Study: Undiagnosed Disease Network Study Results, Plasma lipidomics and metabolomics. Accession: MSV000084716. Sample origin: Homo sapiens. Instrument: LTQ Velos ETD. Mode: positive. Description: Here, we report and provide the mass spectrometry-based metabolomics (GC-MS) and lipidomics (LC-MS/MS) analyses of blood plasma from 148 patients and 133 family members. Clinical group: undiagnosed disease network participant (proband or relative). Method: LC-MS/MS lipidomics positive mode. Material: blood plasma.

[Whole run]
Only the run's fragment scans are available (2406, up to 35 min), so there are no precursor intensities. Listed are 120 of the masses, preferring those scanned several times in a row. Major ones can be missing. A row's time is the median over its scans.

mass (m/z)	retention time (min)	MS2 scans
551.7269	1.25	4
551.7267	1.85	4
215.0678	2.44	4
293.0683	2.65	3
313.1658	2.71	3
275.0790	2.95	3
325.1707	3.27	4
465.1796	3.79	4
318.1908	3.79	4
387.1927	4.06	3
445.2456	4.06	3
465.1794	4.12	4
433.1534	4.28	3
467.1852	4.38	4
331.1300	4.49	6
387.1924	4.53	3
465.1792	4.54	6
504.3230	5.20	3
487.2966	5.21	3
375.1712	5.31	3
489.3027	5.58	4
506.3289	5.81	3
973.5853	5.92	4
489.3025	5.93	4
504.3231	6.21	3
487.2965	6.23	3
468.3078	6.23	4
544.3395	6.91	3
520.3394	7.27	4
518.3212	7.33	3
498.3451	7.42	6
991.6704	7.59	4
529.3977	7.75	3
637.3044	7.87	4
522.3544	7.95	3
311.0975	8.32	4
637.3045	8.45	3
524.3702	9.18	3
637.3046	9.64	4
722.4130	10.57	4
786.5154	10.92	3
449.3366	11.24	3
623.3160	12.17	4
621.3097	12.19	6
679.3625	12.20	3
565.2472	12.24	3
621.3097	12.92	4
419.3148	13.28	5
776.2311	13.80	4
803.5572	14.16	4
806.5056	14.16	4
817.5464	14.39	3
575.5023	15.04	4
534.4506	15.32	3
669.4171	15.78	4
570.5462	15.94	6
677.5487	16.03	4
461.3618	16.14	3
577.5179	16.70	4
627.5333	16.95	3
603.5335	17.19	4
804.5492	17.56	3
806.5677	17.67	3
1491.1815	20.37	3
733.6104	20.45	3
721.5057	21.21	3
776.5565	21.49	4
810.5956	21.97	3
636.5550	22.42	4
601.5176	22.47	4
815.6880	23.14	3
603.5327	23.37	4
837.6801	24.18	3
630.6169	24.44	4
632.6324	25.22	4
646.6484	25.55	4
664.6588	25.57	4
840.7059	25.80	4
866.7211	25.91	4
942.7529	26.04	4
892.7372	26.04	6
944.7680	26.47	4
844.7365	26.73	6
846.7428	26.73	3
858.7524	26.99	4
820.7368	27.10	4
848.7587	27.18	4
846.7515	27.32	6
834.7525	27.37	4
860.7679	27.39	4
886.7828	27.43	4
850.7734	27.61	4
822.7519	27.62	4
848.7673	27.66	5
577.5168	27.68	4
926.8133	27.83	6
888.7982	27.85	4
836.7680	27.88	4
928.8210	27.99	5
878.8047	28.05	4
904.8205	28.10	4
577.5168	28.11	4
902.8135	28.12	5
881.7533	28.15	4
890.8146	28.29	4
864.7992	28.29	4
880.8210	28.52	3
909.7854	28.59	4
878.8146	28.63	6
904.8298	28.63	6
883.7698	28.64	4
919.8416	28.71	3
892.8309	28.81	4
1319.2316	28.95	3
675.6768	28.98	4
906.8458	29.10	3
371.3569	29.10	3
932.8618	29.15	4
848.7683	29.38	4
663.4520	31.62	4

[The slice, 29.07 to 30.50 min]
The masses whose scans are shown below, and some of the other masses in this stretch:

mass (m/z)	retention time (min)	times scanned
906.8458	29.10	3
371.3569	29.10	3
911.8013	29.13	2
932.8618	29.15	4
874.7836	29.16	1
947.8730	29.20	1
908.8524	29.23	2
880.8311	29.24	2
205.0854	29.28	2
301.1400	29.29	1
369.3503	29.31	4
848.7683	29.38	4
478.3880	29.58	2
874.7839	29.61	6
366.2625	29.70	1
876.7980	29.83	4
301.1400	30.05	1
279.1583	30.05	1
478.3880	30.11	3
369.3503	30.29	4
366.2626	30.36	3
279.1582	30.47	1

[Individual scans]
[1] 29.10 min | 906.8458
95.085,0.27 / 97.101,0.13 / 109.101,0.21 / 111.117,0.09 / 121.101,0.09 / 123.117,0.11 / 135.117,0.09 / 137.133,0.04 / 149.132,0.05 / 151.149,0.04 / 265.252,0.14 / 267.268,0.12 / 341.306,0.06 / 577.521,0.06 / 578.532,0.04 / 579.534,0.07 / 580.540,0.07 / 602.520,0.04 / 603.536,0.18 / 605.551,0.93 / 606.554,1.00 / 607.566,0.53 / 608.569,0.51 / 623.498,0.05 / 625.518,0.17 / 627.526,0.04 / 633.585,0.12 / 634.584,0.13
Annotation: Lipid: TG 54:1 (C57H108O6, [M+NH4]+). Sum composition; the individual chains are not resolved.

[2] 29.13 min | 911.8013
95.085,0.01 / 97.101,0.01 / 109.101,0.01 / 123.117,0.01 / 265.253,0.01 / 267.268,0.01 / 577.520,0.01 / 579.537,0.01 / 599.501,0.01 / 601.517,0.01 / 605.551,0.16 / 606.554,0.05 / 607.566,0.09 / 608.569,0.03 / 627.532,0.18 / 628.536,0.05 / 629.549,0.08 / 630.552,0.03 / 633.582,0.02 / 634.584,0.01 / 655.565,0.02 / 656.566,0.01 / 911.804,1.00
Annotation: Appears at about the same time as scan 1, and together they fit one molecule, C57H108O6, as [M+NH4]+ there and [M+Na]+ here. So this ion is probably C57H108NaO6+.

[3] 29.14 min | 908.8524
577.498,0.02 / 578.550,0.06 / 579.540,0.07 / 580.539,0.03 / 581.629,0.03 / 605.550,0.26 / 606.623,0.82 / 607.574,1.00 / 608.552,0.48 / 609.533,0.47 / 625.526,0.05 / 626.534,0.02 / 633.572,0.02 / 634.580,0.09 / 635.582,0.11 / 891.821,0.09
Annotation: Best ion formula, uncertain: C57H112NO6+. The selected precursor is its M+2 isotope peak.

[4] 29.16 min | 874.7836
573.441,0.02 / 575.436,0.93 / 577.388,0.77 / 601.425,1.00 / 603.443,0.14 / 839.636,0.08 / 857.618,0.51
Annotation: Ion formula C55H104NO6+; adduct and structure open. A better scan would help confirm this. Much of the strong signal is not assigned to this ion.

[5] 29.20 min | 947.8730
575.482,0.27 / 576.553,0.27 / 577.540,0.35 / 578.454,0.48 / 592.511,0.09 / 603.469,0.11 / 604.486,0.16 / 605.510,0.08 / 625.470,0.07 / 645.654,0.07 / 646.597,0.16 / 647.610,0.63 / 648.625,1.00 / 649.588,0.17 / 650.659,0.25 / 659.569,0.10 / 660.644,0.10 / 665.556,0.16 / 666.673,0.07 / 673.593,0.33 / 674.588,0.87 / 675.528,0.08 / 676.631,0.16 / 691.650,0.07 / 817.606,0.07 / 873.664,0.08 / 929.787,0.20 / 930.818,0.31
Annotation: Best ion formula, uncertain: C59H115N2O6+. A better scan would help confirm this.

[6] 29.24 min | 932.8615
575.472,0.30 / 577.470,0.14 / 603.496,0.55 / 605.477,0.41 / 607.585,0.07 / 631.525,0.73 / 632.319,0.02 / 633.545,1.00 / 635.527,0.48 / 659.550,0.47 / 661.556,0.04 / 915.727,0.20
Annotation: Likely formula C59H110O6 ([M+NH4]+, ion C59H114NO6+). Much of the strong signal is not assigned to this ion.

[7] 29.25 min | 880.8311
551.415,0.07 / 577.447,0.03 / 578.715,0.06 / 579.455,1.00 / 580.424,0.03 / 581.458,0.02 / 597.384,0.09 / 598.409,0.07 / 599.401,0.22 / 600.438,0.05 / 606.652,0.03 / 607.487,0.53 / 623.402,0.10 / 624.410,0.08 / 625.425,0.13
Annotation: Best ion formula, uncertain: C55H110NO6+. Much of the strong signal is not assigned to this ion.

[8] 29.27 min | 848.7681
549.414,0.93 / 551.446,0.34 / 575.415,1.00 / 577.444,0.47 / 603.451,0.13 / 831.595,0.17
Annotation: Ion formula C53H102NO6+; adduct and structure open. A better scan would help confirm this. Much of the strong signal is not assigned to this ion.

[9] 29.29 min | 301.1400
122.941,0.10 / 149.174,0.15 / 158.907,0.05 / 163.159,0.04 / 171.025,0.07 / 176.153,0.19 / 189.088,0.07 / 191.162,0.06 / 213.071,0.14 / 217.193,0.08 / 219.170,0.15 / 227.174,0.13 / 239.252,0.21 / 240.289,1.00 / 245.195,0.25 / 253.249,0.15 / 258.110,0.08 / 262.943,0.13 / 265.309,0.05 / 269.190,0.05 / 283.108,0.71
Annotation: Best ion formula, uncertain: C16H22NaO4+. A better scan would help confirm this.

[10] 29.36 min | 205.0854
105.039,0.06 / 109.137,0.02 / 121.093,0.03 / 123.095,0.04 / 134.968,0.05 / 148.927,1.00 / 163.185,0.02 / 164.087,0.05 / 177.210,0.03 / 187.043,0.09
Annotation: Best ion formula, uncertain: C12H13O3+. A better scan would help confirm this. Much of the strong signal is not assigned to this ion.

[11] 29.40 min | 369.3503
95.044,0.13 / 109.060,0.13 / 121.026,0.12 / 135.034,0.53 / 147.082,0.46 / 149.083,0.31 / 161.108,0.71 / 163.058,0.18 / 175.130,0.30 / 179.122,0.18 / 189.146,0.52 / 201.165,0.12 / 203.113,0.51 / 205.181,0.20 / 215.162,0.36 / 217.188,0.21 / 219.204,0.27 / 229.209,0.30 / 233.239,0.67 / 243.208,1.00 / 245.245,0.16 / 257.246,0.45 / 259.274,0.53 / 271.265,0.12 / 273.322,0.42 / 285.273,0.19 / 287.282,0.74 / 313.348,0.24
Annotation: Best ion formula, uncertain: C27H45+. A better scan would help confirm this. Much of the strong signal is not assigned to this ion.

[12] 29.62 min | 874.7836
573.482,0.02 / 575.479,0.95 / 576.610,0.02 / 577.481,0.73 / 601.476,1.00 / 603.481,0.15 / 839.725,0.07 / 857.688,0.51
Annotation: Ion formula C55H104NO6+; adduct and structure open. A better scan would help confirm this. Much of the strong signal is not assigned to this ion.

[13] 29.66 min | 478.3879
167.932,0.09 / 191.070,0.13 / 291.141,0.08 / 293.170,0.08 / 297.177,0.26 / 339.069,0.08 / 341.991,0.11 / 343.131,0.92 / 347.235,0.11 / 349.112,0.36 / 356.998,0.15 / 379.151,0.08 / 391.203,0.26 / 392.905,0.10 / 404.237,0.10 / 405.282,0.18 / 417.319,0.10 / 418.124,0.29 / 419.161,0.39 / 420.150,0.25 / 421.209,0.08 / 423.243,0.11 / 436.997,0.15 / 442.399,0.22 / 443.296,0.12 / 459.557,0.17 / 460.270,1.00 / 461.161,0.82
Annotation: Best ion formula, uncertain: C29H52NO4+. A better scan would help confirm this. Much of the strong signal is not assigned to this ion.

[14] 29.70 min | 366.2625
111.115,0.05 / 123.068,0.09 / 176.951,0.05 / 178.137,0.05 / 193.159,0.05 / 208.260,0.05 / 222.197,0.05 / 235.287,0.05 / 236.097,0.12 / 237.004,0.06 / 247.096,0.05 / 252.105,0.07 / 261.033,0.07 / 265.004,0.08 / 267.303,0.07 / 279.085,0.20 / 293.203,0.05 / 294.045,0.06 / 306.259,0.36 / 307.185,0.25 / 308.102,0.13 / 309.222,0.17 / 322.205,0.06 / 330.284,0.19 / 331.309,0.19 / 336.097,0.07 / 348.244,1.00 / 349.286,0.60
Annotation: Best ion formula, uncertain: C21H36NO4+. Much of the strong signal is not assigned to this ion.

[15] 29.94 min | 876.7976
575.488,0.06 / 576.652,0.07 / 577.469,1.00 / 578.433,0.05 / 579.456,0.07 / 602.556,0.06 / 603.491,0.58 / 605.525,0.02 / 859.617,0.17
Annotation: Best ion formula, uncertain: C55H106NO6+. A better scan would help confirm this. (p = 0.79)

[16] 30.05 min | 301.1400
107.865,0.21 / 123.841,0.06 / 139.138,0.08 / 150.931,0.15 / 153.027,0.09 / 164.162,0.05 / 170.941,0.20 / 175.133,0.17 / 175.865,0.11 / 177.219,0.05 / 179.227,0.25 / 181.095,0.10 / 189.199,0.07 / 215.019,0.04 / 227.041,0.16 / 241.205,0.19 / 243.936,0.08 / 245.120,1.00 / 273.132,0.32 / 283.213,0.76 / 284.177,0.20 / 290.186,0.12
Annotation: Best ion formula, uncertain: C16H22NaO4+. A better scan would help confirm this.

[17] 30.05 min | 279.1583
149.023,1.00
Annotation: Likely formula C16H22O4 ([M+H]+, ion C16H23O4+). (p = 0.79).
Chance of each structure for C16H22O4 [M+H]+:
- Dibutyl phthalate, CCCCOC(=O)c1ccccc1C(=O)OCCCC (27%)
- Octyl hydrogen phthalate, CCCCCCCCOC(=O)c1ccccc1C(=O)O (6%)
- Diisobutyl phthalate, CC(C)COC(=O)c1ccccc1C(=O)OCC(C)C (5%)
- other (62%)

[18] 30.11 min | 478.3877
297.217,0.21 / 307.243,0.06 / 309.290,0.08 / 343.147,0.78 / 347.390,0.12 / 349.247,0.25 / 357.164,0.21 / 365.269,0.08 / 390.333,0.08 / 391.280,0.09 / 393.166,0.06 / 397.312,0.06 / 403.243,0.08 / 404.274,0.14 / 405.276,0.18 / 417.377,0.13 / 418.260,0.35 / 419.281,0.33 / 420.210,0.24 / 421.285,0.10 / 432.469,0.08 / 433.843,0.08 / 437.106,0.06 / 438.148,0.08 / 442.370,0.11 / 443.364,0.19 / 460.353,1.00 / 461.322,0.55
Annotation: Best ion formula, uncertain: C29H52NO4+. Much of the strong signal is not assigned to this ion.

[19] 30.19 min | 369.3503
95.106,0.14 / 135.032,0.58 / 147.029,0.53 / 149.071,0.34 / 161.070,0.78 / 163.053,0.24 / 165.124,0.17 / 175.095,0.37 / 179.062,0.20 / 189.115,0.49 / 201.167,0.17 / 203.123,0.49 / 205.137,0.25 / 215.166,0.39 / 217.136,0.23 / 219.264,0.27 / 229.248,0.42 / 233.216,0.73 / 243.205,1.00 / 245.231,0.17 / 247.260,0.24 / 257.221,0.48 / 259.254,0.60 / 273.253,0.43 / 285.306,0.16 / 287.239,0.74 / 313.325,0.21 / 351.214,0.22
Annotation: Best ion formula, uncertain: C27H45+. A better scan would help confirm this. Much of the strong signal is not assigned to this ion.

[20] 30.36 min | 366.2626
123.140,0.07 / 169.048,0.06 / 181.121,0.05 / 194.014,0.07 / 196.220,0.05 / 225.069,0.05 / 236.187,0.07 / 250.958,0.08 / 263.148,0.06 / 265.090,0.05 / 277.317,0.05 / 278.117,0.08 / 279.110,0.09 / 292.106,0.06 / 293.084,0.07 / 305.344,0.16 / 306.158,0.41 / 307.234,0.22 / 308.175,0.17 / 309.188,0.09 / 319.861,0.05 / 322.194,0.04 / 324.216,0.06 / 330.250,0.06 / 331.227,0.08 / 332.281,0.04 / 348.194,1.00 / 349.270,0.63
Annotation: Best ion formula, uncertain: C21H36NO4+. Much of the strong signal is not assigned to this ion.

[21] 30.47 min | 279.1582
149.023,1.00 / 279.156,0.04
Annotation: Likely formula C16H22O4 ([M+H]+, ion C16H23O4+). A better scan would help confirm this. (p = 0.75).
Chance of each structure for C16H22O4 [M+H]+:
- Dibutyl phthalate, CCCCOC(=O)c1ccccc1C(=O)OCCCC (25%)
- Diisobutyl phthalate, CC(C)COC(=O)c1ccccc1C(=O)OCC(C)C (6%)
- Octyl hydrogen phthalate, CCCCCCCCOC(=O)c1ccccc1C(=O)O (5%)
- other (64%)

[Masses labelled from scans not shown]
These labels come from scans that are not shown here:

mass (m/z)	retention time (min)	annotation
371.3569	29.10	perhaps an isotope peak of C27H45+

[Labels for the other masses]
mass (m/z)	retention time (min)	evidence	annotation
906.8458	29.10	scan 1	TG 54:1, C57H108O6 [M+NH4]+
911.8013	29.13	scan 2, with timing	probably [M+Na]+ of the molecule that gives 906.8458 (TG 54:1)
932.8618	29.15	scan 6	probably C59H110O6 [M+NH4]+ (the spectrum may be mixed)
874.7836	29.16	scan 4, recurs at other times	probably C55H104NO6+ (the spectrum may be mixed) (perhaps background, or a peak's tail)
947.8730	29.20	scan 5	tentatively C59H115N2O6+
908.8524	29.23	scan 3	perhaps an isotope peak of C57H112NO6+
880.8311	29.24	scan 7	tentatively C55H110NO6+ (the spectrum may be mixed)
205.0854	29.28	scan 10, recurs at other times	tentatively C12H13O3+ (the spectrum may be mixed) (perhaps background, or a peak's tail)
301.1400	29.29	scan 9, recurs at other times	tentatively C16H22NaO4+ (perhaps background, or a peak's tail)
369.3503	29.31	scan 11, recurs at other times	tentatively C27H45+ (the spectrum may be mixed) (perhaps background, or a peak's tail)
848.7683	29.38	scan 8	probably C53H102NO6+ (the spectrum may be mixed)
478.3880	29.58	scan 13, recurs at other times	tentatively C29H52NO4+ (the spectrum may be mixed) (perhaps background, or a peak's tail)
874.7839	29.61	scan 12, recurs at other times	probably C55H104NO6+ (the spectrum may be mixed) (perhaps background, or a peak's tail)
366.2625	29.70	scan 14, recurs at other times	tentatively C21H36NO4+ (the spectrum may be mixed) (perhaps background, or a peak's tail)
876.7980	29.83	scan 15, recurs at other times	tentatively C55H106NO6+ (perhaps background, or a peak's tail)
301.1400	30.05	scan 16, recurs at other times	tentatively C16H22NaO4+ (perhaps background, or a peak's tail)
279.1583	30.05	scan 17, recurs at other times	probably C16H22O4 [M+H]+ (perhaps background, or a peak's tail)
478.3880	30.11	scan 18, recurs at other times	tentatively C29H52NO4+ (the spectrum may be mixed) (perhaps background, or a peak's tail)
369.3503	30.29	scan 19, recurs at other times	tentatively C27H45+ (the spectrum may be mixed) (perhaps background, or a peak's tail)
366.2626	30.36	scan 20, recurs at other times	tentatively C21H36NO4+ (the spectrum may be mixed) (perhaps background, or a peak's tail)
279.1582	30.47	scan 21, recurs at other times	probably C16H22O4 [M+H]+ (perhaps background, or a peak's tail)

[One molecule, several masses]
- At 29.10 min, 2 masses probably come from one molecule, TG 54:1 (C57H108O6): 906.8458 [M+NH4]+ and 911.8013 [M+Na]+.